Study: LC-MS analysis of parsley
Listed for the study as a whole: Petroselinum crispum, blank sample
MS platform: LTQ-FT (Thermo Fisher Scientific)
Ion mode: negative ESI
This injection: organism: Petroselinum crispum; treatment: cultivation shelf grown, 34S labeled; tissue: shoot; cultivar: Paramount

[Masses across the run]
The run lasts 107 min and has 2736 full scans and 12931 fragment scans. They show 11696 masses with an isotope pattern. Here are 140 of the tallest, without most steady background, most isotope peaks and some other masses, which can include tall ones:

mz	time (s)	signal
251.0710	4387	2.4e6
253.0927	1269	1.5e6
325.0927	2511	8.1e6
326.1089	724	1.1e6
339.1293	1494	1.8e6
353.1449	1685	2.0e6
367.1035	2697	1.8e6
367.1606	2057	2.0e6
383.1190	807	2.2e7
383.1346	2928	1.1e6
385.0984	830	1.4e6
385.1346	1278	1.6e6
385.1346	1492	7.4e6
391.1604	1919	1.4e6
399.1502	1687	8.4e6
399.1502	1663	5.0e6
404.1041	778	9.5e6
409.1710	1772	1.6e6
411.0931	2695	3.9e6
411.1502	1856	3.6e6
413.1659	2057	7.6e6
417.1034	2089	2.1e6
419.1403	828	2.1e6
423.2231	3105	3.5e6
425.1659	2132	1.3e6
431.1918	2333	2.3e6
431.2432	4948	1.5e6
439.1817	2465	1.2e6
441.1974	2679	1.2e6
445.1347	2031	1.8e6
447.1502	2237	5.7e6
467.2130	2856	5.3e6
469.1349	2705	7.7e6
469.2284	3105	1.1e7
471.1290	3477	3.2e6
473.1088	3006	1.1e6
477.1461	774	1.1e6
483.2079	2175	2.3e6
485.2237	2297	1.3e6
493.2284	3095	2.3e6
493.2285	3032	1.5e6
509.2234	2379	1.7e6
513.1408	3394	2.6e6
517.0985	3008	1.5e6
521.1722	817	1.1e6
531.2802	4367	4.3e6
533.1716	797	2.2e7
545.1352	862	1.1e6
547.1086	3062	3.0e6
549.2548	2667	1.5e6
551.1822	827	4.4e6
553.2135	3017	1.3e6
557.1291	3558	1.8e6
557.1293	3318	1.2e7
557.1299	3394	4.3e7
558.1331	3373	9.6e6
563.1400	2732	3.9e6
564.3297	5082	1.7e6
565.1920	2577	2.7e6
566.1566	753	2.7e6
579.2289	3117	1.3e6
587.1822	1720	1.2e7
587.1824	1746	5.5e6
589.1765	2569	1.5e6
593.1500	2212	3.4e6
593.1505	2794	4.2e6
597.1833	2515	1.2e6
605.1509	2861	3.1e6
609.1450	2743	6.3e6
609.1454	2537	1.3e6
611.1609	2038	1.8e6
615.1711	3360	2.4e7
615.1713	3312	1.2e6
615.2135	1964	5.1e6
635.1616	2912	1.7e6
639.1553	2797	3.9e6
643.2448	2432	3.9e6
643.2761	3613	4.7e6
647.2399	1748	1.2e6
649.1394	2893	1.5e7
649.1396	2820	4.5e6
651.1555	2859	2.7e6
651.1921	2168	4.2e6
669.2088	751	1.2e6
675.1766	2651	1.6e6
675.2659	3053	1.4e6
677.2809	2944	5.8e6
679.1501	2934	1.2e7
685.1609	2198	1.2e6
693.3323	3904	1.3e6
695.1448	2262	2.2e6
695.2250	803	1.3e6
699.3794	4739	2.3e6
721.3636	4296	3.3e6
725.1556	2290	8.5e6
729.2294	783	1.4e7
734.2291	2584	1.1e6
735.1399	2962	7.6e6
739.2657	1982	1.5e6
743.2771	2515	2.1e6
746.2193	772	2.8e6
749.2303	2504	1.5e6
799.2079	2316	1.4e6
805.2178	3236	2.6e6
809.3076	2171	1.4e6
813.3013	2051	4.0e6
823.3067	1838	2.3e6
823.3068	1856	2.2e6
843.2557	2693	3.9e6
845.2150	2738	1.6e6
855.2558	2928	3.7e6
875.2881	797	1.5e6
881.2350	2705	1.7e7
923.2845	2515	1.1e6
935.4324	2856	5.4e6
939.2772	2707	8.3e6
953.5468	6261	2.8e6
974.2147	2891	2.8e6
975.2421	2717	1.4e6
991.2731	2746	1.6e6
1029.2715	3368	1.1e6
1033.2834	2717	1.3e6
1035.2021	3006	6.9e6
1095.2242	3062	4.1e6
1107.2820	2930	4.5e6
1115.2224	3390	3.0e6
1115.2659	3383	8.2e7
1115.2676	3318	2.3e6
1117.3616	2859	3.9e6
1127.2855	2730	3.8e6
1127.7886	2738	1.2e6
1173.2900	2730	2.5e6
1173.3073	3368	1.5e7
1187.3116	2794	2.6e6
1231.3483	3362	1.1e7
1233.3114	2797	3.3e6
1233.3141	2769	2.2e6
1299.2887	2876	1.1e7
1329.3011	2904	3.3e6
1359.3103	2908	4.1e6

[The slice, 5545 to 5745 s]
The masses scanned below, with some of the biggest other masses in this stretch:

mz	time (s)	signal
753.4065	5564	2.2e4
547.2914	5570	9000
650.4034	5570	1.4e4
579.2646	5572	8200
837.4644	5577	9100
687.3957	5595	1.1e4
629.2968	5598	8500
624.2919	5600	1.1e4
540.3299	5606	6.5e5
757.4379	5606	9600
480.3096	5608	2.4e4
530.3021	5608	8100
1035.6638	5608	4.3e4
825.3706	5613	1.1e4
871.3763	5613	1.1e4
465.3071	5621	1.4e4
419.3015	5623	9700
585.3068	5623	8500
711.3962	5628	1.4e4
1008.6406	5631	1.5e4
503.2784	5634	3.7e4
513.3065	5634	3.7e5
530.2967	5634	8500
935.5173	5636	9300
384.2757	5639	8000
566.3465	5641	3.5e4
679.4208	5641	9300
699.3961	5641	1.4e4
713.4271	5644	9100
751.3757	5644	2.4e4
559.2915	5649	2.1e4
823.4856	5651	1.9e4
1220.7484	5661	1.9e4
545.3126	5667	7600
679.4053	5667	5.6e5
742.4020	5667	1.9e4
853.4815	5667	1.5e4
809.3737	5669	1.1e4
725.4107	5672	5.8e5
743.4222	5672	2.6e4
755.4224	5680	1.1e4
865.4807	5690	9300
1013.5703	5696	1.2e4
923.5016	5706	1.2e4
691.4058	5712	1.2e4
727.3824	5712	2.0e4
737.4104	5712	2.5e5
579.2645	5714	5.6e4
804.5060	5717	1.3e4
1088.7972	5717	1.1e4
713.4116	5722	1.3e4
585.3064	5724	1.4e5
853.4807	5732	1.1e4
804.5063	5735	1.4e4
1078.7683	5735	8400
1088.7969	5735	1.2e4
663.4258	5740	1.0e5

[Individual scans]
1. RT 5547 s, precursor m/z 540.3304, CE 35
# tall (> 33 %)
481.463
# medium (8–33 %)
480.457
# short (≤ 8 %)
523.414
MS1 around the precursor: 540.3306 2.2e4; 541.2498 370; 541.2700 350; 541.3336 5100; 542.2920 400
Ion formula probably C25H51NO9P-. Some main peaks are unassigned, so the spectrum may be mixed.

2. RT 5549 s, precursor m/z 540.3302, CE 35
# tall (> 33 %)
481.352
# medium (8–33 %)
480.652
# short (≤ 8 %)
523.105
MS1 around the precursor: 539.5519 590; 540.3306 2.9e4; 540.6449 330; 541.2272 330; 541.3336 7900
Ion formula probably C25H51NO9P-. Some main peaks are unassigned, so the spectrum may be mixed.

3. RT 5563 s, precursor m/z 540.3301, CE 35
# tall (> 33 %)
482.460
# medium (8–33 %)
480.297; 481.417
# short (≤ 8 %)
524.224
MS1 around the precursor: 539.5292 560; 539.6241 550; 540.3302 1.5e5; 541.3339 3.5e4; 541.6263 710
Ion formula probably C25H51NO9P-. A better scan would help confirm this. Some main peaks are unassigned, so the spectrum may be mixed.

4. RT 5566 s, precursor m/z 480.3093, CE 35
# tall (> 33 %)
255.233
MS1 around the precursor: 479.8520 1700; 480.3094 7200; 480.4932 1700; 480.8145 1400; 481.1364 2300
Ion formula probably C23H47NO7P-. Confidence 0.72. Likely class: Glycerophospholipids.
Chance of each structure for C23H48NO7P [M-H]-:
  CCCCCCCCCCCCCCCC(=O)OCC(O)COP(=O)(O)OCCN(C)C: 16%
  CCCCCCCCCCCCCCCC(=O)OC(COCC)COP(=O)(O)OCCN: 6%
  1-(2-methoxy-6Z-heptadecenyl)-glycero-3-phosphoethanolamine, CCCCCCCCCCC=CCCCC(COCC(O)COP(=O)(O)OCCN)OC: 3%
  not listed: 75%
Assigned peaks:
  m/z 255.233 C16H31O2-

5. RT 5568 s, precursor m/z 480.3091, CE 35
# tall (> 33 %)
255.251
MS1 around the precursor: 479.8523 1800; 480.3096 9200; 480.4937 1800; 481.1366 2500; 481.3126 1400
Ion formula probably C23H47NO7P-. Some main peaks are unassigned, so the spectrum may be mixed.

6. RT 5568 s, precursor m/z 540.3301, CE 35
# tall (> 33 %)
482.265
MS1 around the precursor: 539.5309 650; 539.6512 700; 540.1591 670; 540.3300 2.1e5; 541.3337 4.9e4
Ion formula probably C25H51NO9P-. Confidence 0.89.

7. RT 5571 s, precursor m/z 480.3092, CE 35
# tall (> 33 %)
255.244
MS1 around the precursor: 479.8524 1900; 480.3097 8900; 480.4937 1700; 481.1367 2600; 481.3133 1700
Ion formula probably C23H47NO7P-. A better scan would help confirm this. Some main peaks are unassigned, so the spectrum may be mixed.

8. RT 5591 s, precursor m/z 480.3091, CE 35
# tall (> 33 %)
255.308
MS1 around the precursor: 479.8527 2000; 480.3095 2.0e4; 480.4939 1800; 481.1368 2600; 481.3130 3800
Ion formula probably C23H47NO7P-.

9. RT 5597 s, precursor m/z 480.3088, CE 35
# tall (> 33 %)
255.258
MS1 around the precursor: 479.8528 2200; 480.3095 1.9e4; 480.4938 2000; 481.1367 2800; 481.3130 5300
Ion formula probably C23H47NO7P-. Confidence 0.61.

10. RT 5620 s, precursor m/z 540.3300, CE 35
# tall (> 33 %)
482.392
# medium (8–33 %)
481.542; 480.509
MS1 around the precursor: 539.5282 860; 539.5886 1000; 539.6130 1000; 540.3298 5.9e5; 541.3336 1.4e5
Ion formula probably C25H51NO9P-. Some main peaks are unassigned, so the spectrum may be mixed.

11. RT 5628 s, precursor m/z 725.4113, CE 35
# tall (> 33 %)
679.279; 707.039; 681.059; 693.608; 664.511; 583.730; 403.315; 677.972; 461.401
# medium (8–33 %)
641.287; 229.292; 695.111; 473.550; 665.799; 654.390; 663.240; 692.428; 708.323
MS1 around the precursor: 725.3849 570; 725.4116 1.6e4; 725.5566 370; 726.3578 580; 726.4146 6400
Ion formula probably C38H61O13-. Some main peaks are unassigned, so the spectrum may be mixed.

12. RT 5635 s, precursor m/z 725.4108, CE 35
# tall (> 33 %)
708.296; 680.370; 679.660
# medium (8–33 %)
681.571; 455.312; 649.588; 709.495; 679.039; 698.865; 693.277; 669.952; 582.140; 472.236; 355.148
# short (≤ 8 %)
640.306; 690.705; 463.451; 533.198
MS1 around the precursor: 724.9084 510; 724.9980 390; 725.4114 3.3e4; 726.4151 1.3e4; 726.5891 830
Ion formula probably C38H61O13-. Some main peaks are unassigned, so the spectrum may be mixed.

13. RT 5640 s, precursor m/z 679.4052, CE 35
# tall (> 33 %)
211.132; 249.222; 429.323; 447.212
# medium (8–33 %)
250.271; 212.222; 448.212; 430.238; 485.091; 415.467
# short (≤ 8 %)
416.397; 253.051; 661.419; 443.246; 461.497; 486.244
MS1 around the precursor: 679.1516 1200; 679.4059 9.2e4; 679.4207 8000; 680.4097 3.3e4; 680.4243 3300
Comes out with scan 11, and the two masses fit one molecule, C37H60O11, as [M+HCOO]- there and [M-H]- here. That would make the ion C37H59O11-.

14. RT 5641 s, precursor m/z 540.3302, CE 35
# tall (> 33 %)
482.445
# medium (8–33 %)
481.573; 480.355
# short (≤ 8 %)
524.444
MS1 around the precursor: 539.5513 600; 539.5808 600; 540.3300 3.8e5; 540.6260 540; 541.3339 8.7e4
Ion formula probably C25H51NO9P-. A better scan would help confirm this. Some main peaks are unassigned, so the spectrum may be mixed.

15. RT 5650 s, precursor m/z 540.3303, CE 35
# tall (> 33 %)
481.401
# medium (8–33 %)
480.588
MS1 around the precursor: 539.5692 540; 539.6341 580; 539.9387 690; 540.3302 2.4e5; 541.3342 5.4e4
Ion formula probably C25H51NO9P-. Some main peaks are unassigned, so the spectrum may be mixed.

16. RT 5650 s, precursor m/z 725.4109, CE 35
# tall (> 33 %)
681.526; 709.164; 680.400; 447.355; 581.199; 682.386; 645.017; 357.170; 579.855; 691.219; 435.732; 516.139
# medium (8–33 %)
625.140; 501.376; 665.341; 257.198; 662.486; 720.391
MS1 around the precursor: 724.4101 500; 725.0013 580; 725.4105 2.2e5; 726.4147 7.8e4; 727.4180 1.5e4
Ion formula probably C38H61O13-. Some main peaks are unassigned, so the spectrum may be mixed.

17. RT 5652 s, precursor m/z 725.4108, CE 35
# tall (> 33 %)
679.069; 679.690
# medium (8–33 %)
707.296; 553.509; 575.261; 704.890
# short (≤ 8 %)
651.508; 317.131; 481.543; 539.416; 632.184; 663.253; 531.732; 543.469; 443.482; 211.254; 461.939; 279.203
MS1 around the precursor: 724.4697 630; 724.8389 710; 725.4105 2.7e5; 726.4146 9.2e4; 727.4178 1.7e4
Ion formula probably C38H61O13-. Some main peaks are unassigned, so the spectrum may be mixed.

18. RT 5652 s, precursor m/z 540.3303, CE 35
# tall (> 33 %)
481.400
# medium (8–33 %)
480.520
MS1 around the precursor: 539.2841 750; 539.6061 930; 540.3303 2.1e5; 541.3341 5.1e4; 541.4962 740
Ion formula probably C25H51NO9P-. Some main peaks are unassigned, so the spectrum may be mixed.

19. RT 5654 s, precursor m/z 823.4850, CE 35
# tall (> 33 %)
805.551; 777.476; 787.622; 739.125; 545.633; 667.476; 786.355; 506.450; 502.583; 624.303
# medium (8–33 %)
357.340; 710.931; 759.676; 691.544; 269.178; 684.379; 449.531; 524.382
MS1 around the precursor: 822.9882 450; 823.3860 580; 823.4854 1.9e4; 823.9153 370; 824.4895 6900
Ion formula probably C44H71O14-. Some main peaks are unassigned, so the spectrum may be mixed.

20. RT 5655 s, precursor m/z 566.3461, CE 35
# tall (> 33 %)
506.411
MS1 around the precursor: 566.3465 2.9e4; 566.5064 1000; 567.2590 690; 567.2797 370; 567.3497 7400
Ion formula probably C27H53NO9P-. A better scan would help confirm this. Some main peaks are unassigned, so the spectrum may be mixed.

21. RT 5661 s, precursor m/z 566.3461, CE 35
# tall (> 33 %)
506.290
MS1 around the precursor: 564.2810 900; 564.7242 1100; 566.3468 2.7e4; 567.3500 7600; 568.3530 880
Ion formula probably C27H53NO9P-. A better scan would help confirm this. Confidence 0.81.
Assigned peaks:
  m/z 506.290 C24H45NO8P- (C3H8O lost)

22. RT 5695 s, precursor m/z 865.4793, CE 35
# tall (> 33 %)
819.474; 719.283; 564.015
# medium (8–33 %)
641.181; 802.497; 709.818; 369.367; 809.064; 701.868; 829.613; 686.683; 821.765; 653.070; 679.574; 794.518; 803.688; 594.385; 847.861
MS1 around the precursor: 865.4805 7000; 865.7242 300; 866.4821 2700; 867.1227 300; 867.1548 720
Ion formula probably C42H73O18-. Some main peaks are unassigned, so the spectrum may be mixed.

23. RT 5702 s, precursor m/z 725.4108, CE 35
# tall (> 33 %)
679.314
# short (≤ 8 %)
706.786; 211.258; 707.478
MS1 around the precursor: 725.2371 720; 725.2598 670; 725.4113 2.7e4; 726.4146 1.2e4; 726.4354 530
Ion formula probably C38H61O13-. Some main peaks are unassigned, so the spectrum may be mixed.

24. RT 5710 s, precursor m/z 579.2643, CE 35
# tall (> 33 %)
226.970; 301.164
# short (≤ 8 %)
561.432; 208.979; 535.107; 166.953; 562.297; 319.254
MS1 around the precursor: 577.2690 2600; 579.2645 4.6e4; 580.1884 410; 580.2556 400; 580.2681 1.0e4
Candidate ion formulas, none certain: C24H44N4O8PS- 0.26.

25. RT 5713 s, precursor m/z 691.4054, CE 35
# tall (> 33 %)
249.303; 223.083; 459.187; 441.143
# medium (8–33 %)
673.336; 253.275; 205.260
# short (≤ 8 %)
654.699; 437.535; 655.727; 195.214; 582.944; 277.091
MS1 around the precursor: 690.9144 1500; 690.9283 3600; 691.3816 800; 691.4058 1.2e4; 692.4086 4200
Ion formula probably C38H59O11-.

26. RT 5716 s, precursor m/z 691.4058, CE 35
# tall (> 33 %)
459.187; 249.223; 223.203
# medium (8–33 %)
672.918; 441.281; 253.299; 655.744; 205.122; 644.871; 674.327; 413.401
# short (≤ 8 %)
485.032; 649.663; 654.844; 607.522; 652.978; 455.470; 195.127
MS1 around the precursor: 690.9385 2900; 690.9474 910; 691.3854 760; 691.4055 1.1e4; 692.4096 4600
Ion formula probably C38H59O11-. Confidence 0.69.
Assigned peaks:
  m/z 459.187 C21H31O11-
  m/z 413.401 C26H53O3-
  m/z 249.223 C17H29O-

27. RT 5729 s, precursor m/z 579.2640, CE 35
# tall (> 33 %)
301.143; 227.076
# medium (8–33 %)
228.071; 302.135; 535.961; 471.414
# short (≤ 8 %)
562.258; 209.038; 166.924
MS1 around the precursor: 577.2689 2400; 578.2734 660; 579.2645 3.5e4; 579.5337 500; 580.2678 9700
Candidate ion formulas, none certain: C24H44N4O8PS- 0.29.

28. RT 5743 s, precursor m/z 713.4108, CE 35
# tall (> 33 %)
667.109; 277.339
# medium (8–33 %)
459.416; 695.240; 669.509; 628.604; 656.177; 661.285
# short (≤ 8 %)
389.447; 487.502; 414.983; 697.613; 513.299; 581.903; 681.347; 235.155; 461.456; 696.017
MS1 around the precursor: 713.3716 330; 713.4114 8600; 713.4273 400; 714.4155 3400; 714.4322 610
Ion formula probably C37H61O13-. Some main peaks are unassigned, so the spectrum may be mixed.

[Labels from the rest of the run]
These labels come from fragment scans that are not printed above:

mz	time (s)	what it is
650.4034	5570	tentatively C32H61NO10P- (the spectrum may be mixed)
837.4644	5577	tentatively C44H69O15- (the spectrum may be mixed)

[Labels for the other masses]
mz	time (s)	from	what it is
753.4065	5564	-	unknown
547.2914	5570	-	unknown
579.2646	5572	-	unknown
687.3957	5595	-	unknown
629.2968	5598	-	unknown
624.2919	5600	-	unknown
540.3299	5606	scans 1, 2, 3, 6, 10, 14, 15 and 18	tentatively C25H51NO9P- (the spectrum may be mixed)
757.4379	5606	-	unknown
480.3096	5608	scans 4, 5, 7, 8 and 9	tentatively C23H47NO7P-
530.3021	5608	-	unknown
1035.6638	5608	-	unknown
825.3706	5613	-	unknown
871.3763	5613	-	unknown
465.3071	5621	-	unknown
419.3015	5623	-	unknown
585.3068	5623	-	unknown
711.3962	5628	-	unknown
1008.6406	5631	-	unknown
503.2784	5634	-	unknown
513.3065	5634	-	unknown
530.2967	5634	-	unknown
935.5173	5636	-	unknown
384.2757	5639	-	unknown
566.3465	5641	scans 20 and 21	tentatively C27H53NO9P- (the spectrum may be mixed)
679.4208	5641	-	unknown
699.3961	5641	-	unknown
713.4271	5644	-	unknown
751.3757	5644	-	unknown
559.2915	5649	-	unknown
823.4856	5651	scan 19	tentatively C44H71O14- (the spectrum may be mixed)
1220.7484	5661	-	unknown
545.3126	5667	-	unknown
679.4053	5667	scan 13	tentatively C37H59O11-, which with 725.4107 and 742.4020 fits [M-H]- of C37H60O11
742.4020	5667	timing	probably [M+NO3]- of the molecule that gives 679.4053 (tentatively C37H60O11)
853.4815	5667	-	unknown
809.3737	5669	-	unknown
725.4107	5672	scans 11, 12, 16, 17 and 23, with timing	probably [M+HCOO]- of the molecule that gives 679.4053 (tentatively C37H60O11)
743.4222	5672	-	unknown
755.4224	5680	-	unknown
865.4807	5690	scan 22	tentatively C42H73O18- (the spectrum may be mixed)
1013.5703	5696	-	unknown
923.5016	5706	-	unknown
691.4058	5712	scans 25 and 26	tentatively C38H59O11-, which with 737.4104 and 727.3824 fits [M-H]- of C38H60O11
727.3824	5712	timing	probably [M+Cl]- of the molecule that gives 691.4058 (tentatively C38H60O11)
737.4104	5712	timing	probably [M+HCOO]- of the molecule that gives 691.4058 (tentatively C38H60O11)
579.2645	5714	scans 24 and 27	unknown
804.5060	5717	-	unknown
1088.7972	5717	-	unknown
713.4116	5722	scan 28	tentatively C37H61O13- (the spectrum may be mixed)
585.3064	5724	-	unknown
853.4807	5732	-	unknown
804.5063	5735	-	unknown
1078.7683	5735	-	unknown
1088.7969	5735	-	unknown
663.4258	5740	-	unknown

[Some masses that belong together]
- At 5667 s, 3 masses probably come from one molecule, C37H60O11: 679.4053 [M-H]-, 725.4107 [M+HCOO]- and 742.4020 [M+NO3]-.
- At 5712 s, 3 masses probably come from one molecule, C38H60O11: 691.4058 [M-H]-, 737.4104 [M+HCOO]- and 727.3824 [M+Cl]-.